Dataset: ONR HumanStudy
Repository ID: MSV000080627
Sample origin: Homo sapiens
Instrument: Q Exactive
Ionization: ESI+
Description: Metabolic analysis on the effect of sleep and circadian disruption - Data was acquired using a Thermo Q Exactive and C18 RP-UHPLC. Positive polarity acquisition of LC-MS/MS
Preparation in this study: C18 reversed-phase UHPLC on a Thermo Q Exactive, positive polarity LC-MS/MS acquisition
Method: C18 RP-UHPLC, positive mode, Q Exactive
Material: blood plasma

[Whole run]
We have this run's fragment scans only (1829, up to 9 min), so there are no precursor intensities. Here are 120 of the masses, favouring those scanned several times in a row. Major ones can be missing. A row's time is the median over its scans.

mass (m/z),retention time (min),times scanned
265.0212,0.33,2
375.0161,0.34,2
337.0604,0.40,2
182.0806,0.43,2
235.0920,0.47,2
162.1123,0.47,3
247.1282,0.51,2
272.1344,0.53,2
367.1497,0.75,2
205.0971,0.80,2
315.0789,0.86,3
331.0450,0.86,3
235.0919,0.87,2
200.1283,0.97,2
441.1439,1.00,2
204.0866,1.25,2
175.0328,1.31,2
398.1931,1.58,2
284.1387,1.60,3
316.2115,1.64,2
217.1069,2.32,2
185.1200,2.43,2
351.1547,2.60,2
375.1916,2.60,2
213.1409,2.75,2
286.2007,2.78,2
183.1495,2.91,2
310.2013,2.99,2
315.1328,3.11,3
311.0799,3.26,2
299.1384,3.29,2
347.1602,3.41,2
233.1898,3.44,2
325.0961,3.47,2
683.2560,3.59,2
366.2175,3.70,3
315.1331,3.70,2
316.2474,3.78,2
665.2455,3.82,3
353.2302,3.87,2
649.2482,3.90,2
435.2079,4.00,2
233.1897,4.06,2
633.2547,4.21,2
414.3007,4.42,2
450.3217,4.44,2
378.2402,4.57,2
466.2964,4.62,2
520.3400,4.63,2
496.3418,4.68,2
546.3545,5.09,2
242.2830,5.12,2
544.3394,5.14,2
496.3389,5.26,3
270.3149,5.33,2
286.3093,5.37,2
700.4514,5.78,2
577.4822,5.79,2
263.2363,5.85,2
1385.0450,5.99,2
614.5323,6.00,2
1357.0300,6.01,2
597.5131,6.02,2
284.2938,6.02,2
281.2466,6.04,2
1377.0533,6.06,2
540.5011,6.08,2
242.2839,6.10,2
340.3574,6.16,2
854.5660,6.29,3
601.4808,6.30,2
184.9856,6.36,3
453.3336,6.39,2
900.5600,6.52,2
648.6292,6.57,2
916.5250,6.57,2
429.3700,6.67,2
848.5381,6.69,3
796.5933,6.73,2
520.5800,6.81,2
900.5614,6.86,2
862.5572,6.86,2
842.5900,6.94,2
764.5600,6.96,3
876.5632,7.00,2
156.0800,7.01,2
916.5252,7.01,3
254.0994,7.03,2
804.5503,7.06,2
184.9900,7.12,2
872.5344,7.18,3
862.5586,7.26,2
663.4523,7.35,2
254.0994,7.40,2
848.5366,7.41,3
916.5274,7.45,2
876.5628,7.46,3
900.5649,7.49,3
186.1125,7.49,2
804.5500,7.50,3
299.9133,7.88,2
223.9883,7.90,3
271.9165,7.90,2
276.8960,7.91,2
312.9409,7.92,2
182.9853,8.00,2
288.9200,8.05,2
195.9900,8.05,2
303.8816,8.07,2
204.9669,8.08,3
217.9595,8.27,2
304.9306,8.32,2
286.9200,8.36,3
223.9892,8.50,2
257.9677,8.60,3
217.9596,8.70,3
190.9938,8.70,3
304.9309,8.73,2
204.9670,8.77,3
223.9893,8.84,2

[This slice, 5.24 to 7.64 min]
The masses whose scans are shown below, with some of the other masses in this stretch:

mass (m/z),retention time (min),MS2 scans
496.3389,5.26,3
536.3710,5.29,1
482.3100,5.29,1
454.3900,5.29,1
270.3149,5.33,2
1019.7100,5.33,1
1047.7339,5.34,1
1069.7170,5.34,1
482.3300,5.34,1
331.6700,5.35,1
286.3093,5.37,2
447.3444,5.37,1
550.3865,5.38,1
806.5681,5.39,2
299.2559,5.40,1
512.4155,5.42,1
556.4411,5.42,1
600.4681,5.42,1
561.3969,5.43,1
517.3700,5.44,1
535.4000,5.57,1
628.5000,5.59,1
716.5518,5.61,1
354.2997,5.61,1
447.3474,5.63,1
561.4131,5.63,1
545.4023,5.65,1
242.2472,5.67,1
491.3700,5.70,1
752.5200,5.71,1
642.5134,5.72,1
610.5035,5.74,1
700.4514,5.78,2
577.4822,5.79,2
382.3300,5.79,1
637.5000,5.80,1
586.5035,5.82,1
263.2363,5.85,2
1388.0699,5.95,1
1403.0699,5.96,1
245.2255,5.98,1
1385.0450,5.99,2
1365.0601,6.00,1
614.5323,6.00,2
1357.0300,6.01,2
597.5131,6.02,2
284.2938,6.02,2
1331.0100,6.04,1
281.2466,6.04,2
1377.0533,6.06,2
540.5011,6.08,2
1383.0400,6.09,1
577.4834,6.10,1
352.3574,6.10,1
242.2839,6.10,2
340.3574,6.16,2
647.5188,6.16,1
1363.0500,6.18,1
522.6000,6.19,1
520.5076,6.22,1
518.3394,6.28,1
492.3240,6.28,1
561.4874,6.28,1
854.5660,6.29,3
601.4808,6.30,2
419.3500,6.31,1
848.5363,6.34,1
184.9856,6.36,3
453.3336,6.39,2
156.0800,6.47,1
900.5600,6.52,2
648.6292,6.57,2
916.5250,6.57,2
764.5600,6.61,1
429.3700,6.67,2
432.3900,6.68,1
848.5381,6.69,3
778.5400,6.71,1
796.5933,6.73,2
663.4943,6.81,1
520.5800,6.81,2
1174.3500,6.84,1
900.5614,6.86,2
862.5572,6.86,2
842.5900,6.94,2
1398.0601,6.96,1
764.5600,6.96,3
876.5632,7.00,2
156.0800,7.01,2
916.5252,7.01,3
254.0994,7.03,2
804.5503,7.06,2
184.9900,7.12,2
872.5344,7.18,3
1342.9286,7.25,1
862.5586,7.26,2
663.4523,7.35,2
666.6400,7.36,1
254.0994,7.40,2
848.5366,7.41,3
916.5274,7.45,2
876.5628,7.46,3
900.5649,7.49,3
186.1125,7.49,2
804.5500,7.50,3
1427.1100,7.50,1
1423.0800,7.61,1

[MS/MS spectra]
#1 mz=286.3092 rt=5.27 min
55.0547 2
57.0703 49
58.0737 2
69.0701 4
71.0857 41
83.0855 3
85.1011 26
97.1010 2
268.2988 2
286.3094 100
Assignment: The ion is C18H40NO+. Confidence 1.00.
Peaks:
  55.0547 C4H7+
  57.0703 C4H9+
  69.0701 C5H9+
  71.0857 C5H11+
  83.0855 C6H11+
  85.1011 C6H13+
  97.1010 C7H13+
  268.2988 C18H38N+ (H2O lost)
  286.3094 precursor

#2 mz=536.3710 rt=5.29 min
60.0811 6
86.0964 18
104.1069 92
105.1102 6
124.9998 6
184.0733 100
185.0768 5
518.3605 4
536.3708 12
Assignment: [M+H]+ of LPC 19:1, C27H54NO7P (rule-based lipid annotation).
Peaks:
  60.0811 C3H10N+
  86.0964 C5H12N+
  104.1069 C5H14NO+
  124.9998 C2H6O4P+
  184.0733 C5H15NO4P+
  536.3708 precursor

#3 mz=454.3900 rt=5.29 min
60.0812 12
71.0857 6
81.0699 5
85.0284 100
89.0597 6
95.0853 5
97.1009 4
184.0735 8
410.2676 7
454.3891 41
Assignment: Fragments are those of a acylcarnitine. Mass fits CAR 20:1, C27H51NO4, as [M+H]+. Double-bond position and branching are not determined.
Peaks:
  60.0812 C3H10N+
  71.0857 C5H11+
  81.0699 C6H9+
  85.0284 C4H5O2+
  95.0853 C7H11+
  97.1009 C7H13+
  454.3891 precursor

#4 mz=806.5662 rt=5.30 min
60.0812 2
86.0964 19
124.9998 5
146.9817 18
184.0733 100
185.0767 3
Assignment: Lipid PC 38:6 (C46H80NO8P, [M+H]+); chains and positions are not fixed. Confidence 0.96.
Peaks:
  86.0964 C5H12N+
  124.9998 C2H6O4P+
  184.0733 C5H15NO4P+

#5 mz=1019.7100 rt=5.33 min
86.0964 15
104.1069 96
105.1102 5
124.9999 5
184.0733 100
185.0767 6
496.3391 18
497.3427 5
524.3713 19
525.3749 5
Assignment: Low-mass fragments fit 104.1069 C5H14NO+, 86.0964 C5H12N+. No formula scored well. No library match.

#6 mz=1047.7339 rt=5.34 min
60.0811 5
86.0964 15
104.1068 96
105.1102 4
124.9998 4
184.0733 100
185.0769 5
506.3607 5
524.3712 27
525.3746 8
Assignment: The ion is C52H109N2O14P2+. Confidence 0.99. Class: Glycerophospholipids.
Peaks:
  60.0811 C3H10N+
  86.0964 C5H12N+
  104.1068 C5H14NO+
  124.9998 C2H6O4P+
  184.0733 C5H15NO4P+

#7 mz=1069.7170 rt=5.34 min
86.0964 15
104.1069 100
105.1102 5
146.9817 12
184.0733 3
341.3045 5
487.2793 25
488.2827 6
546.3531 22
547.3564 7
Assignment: The ion is C52H108N2NaO14P2+. Confidence 0.99. Class: Glycerophospholipids.
Peaks:
  86.0964 C5H12N+
  104.1069 C5H14NO+
  146.9817 C2H5NaO4P+

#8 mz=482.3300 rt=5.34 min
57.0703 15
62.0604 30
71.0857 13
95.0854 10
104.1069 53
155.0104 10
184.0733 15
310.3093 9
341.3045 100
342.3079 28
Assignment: Ion formula probably C27H48NO4S+. This spectrum alone may not be enough to confirm it. Confidence 0.55.
Peaks:
  57.0703 C4H9+
  62.0604 C2H8NO+
  71.0857 C5H11+
  95.0854 C7H11+
  104.1069 C5H14NO+
  310.3093 C20H40NO+ (C7H8O3S lost)
  341.3045 C21H41O3+ (C6H7NOS lost)

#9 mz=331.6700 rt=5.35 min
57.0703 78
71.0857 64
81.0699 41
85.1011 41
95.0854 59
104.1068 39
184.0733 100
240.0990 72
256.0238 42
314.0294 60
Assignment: Low-mass fragments fit 104.1068 C5H14NO+, 95.0854 C7H11+, 85.1011 C6H13+, 81.0699 C6H9+, 71.0857 C5H11+, 57.0703 C4H9+. No formula scored well. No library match.

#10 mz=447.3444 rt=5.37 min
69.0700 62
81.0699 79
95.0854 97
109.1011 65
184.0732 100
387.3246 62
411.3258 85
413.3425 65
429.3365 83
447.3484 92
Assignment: Formula only (level 4): ion C28H47O4+; adduct uncertain.
Peaks:
  69.0700 C5H9+
  81.0699 C6H9+
  95.0854 C7H11+
  109.1011 C8H13+
  387.3246 C26H43O2+ (C2H4O2 lost)
  411.3258 C28H43O2+ (2 H2O lost)
  429.3365 C28H45O3+ (H2O lost)
  447.3484 precursor

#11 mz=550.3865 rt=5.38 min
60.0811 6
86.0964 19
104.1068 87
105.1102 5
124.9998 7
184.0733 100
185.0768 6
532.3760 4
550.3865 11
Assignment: Lipid: LPC 20:1 (C28H56NO7P, [M+H]+).
Peaks:
  60.0811 C3H10N+
  86.0964 C5H12N+
  104.1068 C5H14NO+
  124.9998 C2H6O4P+
  184.0733 C5H15NO4P+
  532.3760 C28H55NO6P+ (H2O lost)
  550.3865 precursor

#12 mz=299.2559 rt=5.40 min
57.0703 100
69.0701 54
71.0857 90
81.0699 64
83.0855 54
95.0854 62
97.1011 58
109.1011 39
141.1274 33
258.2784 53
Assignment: The ion is C18H35O3+. Confidence 1.00. Class: Fatty Acyls.
Peaks:
  57.0703 C4H9+
  69.0701 C5H9+
  71.0857 C5H11+
  81.0699 C6H9+
  83.0855 C6H11+
  95.0854 C7H11+
  97.1011 C7H13+
  109.1011 C8H13+ (C10H22O3 lost)
  141.1274 C9H17O+ (C9H18O2 lost)

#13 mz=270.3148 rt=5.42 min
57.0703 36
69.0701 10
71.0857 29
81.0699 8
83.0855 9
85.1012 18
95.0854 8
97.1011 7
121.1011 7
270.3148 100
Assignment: The ion is C18H40N+. Confidence 0.92.
Peaks:
  57.0703 C4H9+
  69.0701 C5H9+
  71.0857 C5H11+ (C13H29N lost)
  83.0855 C6H11+
  85.1012 C6H13+ (C12H27N lost)
  97.1011 C7H13+
  270.3148 precursor

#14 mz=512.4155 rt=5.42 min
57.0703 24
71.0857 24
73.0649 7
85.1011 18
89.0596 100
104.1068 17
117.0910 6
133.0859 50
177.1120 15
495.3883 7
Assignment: The ion is C26H58NO8+. Confidence 1.00. Class: Organooxygen compounds.
Peaks:
  57.0703 C4H9+
  71.0857 C5H11+
  73.0649 C4H9O+
  85.1011 C6H13+
  89.0596 C4H9O2+
  117.0910 C6H13O2+
  133.0859 C6H13O3+
  177.1120 C8H17O4+
  495.3883 C26H55O8+ (NH3 lost)

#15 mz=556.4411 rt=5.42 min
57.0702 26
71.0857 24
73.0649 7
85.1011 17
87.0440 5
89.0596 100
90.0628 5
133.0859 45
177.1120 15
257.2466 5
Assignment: [M+NH4]+ of C28H58O9; probably Octaethylene glycol monododecyl ether, CCCCCCCCCCCCOCCOCCOCCOCCOCCOCCOCCOCCO or a near isomer. Confidence 0.74. Class: Organooxygen compounds.
Peaks:
  57.0702 C4H9+
  71.0857 C5H11+
  73.0649 C4H9O+
  85.1011 C6H13+
  87.0440 C4H7O2+
  89.0596 C4H9O2+
  133.0859 C6H13O3+
  177.1120 C8H17O4+
  257.2466 C16H33O2+

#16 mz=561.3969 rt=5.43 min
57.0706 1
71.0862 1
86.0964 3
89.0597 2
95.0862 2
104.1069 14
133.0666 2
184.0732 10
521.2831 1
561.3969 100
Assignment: Appears at about the same time as scan 15, and the two masses fit one molecule, C28H58O9, as [M+NH4]+ there and [M+Na]+ here. Going by this scan only: Low-mass fragments fit 104.1069 C5H14NO+, 95.0862 C7H11+, 89.0597 C4H9O2+, 86.0964 C5H12N+, 71.0862 C5H11+, 57.0706 C4H9+. No formula scored well. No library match.

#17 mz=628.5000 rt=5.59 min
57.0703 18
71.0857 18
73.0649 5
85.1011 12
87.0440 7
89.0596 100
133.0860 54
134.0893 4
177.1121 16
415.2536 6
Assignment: Level 3: related to the [M+NH4]+ ion of Polidocanol, CCCCCCCCCCCCOCCOCCOCCOCCOCCOCCOCCOCCOCCO, with +C2H4 (+28.0313 Da). Formula C32H66O10, [M+NH4]+. Probably C2H4 more (chain two carbons longer, or two methyls); the site is not known. The scaffold is a hypothesis.
Peaks:
  57.0703 C4H9+
  71.0857 C5H11+
  73.0649 C4H9O+
  85.1011 C6H13+
  87.0440 C4H7O2+
  89.0596 C4H9O2+
  133.0860 C6H13O3+
  177.1121 C8H17O4+
  415.2536 C18H39O10+

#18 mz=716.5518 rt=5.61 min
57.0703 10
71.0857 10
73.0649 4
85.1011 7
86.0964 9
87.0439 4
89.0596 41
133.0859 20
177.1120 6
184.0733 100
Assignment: Low-mass fragments fit 133.0859 C6H13O3+, 89.0596 C4H9O2+, 86.0964 C5H12N+, 85.1011 C6H13+, 71.0857 C5H11+, 57.0703 C4H9+. No formula scored well. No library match.

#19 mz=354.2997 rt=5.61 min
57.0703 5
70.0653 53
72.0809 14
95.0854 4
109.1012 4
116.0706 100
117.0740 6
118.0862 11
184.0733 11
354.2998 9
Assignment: The ion is C21H40NO3+. Confidence 1.00. Class: Carboxylic acids and derivatives.
Peaks:
  57.0703 C4H9+
  70.0653 C4H8N+
  72.0809 C4H10N+
  109.1012 C8H13+
  116.0706 C5H10NO2+
  118.0862 C5H12NO2+
  354.2998 precursor

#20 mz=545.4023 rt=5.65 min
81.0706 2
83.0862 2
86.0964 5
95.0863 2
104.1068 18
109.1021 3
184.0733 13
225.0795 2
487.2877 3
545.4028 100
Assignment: Low-mass fragments fit 104.1068 C5H14NO+, 95.0863 C7H11+, 86.0964 C5H12N+, 83.0862 C6H11+, 81.0706 C6H9+. No formula scored well. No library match.

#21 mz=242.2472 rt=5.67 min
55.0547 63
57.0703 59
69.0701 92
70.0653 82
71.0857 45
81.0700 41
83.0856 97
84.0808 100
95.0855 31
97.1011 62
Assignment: Ion C15H32NO+; neutral C15H31NO, RDBE 1; structure open.
Peaks:
  55.0547 C4H7+ (C11H25NO lost)
  57.0703 C4H9+ (C11H23NO lost)
  69.0701 C5H9+ (C10H23NO lost)
  70.0653 C4H8N+ (C11H24O lost)
  71.0857 C5H11+ (C10H21NO lost)
  81.0700 C6H9+
  83.0856 C6H11+ (C9H21NO lost)
  84.0808 C5H10N+ (C10H22O lost)
  95.0855 C7H11+
  97.1011 C7H13+ (C8H19NO lost)

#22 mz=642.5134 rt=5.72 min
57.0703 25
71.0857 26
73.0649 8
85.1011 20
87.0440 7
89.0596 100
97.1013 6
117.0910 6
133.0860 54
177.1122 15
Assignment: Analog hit: Polidocanol | CCCCCCCCCCCCOCCOCCOCCOCCOCCOCCOCCOCCOCCO | [M+NH4]+ | delta +42.0470 | +C3H6. Ion C33H72NO10+, neutral C33H68O10. Most simply C3H6 more (longer chain), position undetermined. The formula is firmer than the structure.
Peaks:
  57.0703 C4H9+
  71.0857 C5H11+
  73.0649 C4H9O+
  85.1011 C6H13+
  87.0440 C4H7O2+
  89.0596 C4H9O2+
  97.1013 C7H13+
  117.0910 C6H13O2+
  133.0860 C6H13O3+
  177.1122 C8H17O4+

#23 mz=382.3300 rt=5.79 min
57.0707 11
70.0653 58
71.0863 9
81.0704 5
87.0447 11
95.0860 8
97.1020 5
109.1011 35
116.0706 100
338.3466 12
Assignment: Likely formula C23H43NO3 ([M+H]+, ion C23H44NO3+). Confidence 0.91. Class: Carboxylic acids and derivatives.
Peaks:
  57.0707 C4H9+
  70.0653 C4H8N+
  71.0863 C5H11+
  81.0704 C6H9+
  87.0447 C4H7O2+
  95.0860 C7H11+
  97.1020 C7H13+
  109.1011 C8H13+
  116.0706 C5H10NO2+

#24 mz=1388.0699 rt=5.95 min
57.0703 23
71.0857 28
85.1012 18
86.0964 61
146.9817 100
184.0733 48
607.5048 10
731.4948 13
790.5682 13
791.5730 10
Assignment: Low-mass fragments fit 86.0964 C5H12N+, 85.1012 C6H13+, 71.0857 C5H11+, 57.0703 C4H9+. No formula scored well. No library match.

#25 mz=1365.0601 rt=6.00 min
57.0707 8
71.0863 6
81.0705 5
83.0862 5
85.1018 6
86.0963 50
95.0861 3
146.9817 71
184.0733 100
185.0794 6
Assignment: Low-mass fragments fit 86.0963 C5H12N+, 85.1018 C6H13+, 83.0862 C6H11+, 81.0705 C6H9+, 71.0863 C5H11+, 57.0707 C4H9+. No formula scored well. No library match.

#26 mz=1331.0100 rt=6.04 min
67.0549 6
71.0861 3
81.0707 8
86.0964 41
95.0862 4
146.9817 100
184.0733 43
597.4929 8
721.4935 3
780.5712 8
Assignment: Low-mass fragments fit 86.0964 C5H12N+, 81.0707 C6H9+, 67.0549 C5H7+. No formula scored well. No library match.

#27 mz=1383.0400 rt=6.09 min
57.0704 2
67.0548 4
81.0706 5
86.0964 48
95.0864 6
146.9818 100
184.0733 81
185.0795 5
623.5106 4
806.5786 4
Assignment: Low-mass fragments fit 95.0864 C7H11+, 86.0964 C5H12N+. No formula scored well. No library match.

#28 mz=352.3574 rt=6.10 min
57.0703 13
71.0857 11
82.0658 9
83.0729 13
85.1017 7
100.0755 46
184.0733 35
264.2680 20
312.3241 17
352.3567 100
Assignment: Low-mass fragments fit 85.1017 C6H13+, 82.0658 C5H8N+, 71.0857 C5H11+, 57.0703 C4H9+. No formula scored well. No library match.

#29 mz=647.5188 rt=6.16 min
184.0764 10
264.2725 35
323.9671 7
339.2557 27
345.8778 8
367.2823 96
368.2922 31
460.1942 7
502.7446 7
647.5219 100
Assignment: No formula scored well. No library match.

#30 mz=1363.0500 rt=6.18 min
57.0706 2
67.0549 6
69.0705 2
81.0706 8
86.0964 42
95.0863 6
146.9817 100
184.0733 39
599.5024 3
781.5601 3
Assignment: Low-mass fragments fit 95.0863 C7H11+, 86.0964 C5H12N+, 81.0706 C6H9+, 67.0549 C5H7+. No formula scored well. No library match.

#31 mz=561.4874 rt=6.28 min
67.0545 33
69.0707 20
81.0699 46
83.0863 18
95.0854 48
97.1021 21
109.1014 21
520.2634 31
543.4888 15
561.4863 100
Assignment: The ion is C36H65O4+. A better scan would help confirm this. Confidence 0.97.
Peaks:
  67.0545 C5H7+
  69.0707 C5H9+
  81.0699 C6H9+
  83.0863 C6H11+
  95.0854 C7H11+
  97.1021 C7H13+
  109.1014 C8H13+
  561.4863 precursor

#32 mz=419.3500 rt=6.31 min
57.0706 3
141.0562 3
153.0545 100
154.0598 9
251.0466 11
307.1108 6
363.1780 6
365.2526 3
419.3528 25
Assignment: Ion formula probably C27H47O3+. A better scan would help confirm this. Confidence 0.78.
Peaks:
  153.0545 C8H9O3+
  419.3528 precursor

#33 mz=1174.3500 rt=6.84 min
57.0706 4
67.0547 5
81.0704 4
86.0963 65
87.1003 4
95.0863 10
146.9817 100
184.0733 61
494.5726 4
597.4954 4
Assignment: Low-mass fragments fit 95.0863 C7H11+, 86.0963 C5H12N+, 67.0547 C5H7+. No formula scored well. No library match.

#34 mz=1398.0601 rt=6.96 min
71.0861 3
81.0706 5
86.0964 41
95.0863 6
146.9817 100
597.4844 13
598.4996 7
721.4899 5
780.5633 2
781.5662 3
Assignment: Low-mass fragments fit 95.0863 C7H11+, 86.0964 C5H12N+, 81.0706 C6H9+. No formula scored well. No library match.

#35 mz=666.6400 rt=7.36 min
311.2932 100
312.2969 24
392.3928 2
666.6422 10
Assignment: Tentatively dimethylbis[2-(octadecanoyloxy)ethyl]azanium, CCCCCCCCCCCCCCCCCC(=O)OCC[N+](C)(C)CCOC(=O)CCCCCCCCCCCCCCCCC or a related isomer (C42H84NO4, [M]+). Confidence 0.55. Class: Fatty Acyls.
Peaks:
  311.2932 C20H39O2+
  666.6422 precursor

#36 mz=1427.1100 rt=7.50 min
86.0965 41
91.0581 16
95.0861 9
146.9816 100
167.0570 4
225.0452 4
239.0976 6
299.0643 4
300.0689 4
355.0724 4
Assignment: Low-mass fragments fit 95.0861 C7H11+, 86.0965 C5H12N+. No formula scored well. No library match.

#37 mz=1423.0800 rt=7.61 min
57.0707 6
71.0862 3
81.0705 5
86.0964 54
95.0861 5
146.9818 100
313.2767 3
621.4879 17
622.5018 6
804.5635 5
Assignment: Low-mass fragments fit 86.0964 C5H12N+, 81.0705 C6H9+, 57.0707 C4H9+. No formula scored well. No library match.

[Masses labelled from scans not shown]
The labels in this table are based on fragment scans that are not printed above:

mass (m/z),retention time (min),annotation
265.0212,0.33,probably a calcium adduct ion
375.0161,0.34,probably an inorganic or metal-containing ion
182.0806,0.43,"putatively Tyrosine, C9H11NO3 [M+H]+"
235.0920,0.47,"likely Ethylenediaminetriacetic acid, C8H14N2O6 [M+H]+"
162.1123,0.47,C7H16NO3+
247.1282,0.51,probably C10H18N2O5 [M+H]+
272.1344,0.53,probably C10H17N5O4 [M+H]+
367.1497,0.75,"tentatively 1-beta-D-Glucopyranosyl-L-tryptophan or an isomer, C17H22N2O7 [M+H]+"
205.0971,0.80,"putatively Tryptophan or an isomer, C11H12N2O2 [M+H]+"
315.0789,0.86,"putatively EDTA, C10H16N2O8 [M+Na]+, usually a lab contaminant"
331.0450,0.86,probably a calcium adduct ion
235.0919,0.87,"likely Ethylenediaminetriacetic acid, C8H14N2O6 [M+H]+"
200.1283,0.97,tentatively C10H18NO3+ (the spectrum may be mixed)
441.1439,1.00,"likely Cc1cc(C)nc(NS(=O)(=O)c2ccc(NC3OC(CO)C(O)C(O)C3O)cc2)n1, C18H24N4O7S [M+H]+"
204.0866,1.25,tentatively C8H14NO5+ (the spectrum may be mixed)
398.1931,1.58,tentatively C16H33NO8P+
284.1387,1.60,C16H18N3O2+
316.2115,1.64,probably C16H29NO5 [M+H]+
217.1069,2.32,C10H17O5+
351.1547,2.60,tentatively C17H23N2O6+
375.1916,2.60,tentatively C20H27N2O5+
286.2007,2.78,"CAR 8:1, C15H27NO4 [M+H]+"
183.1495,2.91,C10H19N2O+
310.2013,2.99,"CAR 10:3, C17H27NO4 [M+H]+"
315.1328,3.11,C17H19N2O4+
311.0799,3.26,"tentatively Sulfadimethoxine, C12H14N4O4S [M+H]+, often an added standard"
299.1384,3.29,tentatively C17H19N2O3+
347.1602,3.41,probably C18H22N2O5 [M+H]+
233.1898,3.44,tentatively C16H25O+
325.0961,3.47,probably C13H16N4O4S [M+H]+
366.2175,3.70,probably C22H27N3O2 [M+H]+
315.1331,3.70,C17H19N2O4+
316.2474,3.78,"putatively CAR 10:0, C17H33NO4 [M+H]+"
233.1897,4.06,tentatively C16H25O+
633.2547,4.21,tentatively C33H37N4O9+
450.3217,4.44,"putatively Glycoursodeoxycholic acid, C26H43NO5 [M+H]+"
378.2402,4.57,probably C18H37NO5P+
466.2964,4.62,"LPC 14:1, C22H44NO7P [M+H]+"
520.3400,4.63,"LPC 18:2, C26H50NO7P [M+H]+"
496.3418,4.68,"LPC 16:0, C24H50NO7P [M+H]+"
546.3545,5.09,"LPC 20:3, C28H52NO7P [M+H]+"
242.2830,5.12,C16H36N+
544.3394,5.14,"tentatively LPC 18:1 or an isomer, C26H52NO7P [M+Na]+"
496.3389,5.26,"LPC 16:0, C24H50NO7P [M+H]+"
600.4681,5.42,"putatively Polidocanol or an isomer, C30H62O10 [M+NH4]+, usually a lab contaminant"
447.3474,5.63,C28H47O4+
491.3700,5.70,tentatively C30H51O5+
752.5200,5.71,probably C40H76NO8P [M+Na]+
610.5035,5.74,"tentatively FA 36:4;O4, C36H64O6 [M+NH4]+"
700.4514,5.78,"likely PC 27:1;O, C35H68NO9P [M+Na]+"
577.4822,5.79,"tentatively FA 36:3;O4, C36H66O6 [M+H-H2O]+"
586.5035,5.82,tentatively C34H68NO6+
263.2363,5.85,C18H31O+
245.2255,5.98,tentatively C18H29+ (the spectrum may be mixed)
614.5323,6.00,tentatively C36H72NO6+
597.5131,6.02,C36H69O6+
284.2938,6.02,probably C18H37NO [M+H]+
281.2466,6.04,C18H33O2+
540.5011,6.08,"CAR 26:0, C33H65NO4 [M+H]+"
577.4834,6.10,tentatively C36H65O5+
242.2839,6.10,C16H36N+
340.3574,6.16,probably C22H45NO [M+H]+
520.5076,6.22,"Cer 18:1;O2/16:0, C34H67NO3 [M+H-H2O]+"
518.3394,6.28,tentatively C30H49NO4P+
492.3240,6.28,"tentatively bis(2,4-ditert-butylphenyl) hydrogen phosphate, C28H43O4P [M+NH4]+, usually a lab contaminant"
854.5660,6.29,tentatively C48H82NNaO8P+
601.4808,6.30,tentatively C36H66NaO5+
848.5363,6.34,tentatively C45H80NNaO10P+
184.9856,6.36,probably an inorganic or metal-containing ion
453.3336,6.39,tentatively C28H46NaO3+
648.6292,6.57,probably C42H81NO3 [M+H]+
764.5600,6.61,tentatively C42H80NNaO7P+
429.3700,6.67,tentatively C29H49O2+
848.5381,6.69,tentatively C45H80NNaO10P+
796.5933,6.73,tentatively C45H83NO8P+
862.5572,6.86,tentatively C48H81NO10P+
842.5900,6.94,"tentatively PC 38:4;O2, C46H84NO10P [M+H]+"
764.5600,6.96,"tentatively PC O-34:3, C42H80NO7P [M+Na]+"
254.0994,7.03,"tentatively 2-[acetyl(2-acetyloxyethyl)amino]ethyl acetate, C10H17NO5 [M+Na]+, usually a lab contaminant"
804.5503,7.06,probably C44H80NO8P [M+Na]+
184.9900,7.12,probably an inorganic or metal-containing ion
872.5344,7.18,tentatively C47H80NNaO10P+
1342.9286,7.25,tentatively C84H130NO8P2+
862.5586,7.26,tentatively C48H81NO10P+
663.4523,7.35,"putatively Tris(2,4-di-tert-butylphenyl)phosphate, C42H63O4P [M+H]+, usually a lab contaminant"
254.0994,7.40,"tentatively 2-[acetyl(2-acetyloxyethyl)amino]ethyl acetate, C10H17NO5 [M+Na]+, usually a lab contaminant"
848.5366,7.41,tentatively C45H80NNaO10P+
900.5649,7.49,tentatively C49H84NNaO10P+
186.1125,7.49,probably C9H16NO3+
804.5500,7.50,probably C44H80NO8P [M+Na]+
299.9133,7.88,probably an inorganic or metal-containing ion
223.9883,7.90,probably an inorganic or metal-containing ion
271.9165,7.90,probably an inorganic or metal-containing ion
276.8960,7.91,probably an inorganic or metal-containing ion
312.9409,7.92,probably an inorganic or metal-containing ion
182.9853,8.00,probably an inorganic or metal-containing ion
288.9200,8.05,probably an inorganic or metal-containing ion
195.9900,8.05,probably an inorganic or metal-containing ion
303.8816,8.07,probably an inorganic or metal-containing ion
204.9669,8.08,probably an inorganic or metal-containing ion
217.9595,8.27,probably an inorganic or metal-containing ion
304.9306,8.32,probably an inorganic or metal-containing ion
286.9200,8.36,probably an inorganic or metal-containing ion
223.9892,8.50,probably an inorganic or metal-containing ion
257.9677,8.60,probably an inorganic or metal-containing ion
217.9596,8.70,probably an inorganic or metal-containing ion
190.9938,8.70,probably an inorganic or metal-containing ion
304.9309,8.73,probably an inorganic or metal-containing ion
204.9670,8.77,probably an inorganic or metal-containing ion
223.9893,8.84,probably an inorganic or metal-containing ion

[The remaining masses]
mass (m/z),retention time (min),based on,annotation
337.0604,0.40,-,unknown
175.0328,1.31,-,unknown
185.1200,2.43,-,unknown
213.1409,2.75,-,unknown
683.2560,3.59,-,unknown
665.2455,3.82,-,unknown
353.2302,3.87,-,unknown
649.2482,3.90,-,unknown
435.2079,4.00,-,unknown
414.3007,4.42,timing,probably [M+H-2H2O]+ of the molecule that gives 450.3217 (putatively Glycoursodeoxycholic acid)
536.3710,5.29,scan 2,"LPC 19:1, C27H54NO7P [M+H]+"
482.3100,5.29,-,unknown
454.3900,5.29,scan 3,"CAR 20:1, C27H51NO4 [M+H]+"
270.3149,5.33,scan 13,C18H40N+
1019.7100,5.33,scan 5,unknown
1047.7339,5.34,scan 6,C52H109N2O14P2+
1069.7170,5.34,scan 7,C52H108N2NaO14P2+
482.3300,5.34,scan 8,tentatively C27H48NO4S+
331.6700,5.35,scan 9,unknown
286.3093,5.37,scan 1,C18H40NO+
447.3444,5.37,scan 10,C28H47O4+
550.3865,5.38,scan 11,"LPC 20:1, C28H56NO7P [M+H]+"
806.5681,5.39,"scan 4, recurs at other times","PC 38:6, C46H80NO8P [M+H]+ (perhaps background, or a peak's tail)"
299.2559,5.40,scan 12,C18H35O3+
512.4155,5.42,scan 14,"C26H58NO8+, in a PEG-type series, so probably a contaminant"
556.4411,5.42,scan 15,"likely Octaethylene glycol monododecyl ether or an isomer, C28H58O9 [M+NH4]+, usually a lab contaminant"
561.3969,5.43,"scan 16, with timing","probably [M+Na]+ of the molecule that gives 556.4411 (likely Octaethylene glycol monododecyl ether or an isomer), usually a lab contaminant"
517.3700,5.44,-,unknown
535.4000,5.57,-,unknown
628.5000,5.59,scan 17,probably C32H66O10 [M+NH4]+
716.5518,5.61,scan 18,unknown
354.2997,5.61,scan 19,C21H40NO3+
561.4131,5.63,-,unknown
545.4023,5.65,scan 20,unknown
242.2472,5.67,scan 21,C15H32NO+
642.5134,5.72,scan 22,probably C33H68O10 [M+NH4]+
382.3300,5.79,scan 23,probably C23H43NO3 [M+H]+
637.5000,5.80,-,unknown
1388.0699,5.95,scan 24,unknown
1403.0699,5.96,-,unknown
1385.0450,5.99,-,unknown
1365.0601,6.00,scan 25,unknown
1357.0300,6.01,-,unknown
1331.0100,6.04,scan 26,unknown
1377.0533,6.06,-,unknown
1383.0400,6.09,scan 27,unknown
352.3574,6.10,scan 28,unknown
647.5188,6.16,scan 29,unknown
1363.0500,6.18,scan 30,unknown
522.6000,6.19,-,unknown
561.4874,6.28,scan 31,probably C36H65O4+
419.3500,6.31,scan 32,tentatively C27H47O3+
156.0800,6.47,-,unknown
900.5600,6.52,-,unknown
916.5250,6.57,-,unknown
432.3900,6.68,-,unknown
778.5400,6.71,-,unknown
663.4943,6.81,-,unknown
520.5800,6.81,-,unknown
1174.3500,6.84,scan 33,unknown
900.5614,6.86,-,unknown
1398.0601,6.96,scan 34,unknown
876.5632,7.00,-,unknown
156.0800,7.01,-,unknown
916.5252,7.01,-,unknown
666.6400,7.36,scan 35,"tentatively dimethylbis[2-(octadecanoyloxy)ethyl]azanium or an isomer, C42H84NO4 [M]+, usually a lab contaminant"
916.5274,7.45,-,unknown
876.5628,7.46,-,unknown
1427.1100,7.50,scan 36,unknown
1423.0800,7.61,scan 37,unknown

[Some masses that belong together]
- At 4.44 min, 2 masses probably come from one molecule, putatively Glycoursodeoxycholic acid (C26H43NO5): 450.3217 [M+H]+ and 414.3007 [M+H-2H2O]+.
- At 5.42 min, 2 masses probably come from one molecule, likely Octaethylene glycol monododecyl ether or an isomer (C28H58O9), usually a lab contaminant: 556.4411 [M+NH4]+ and 561.3969 [M+Na]+.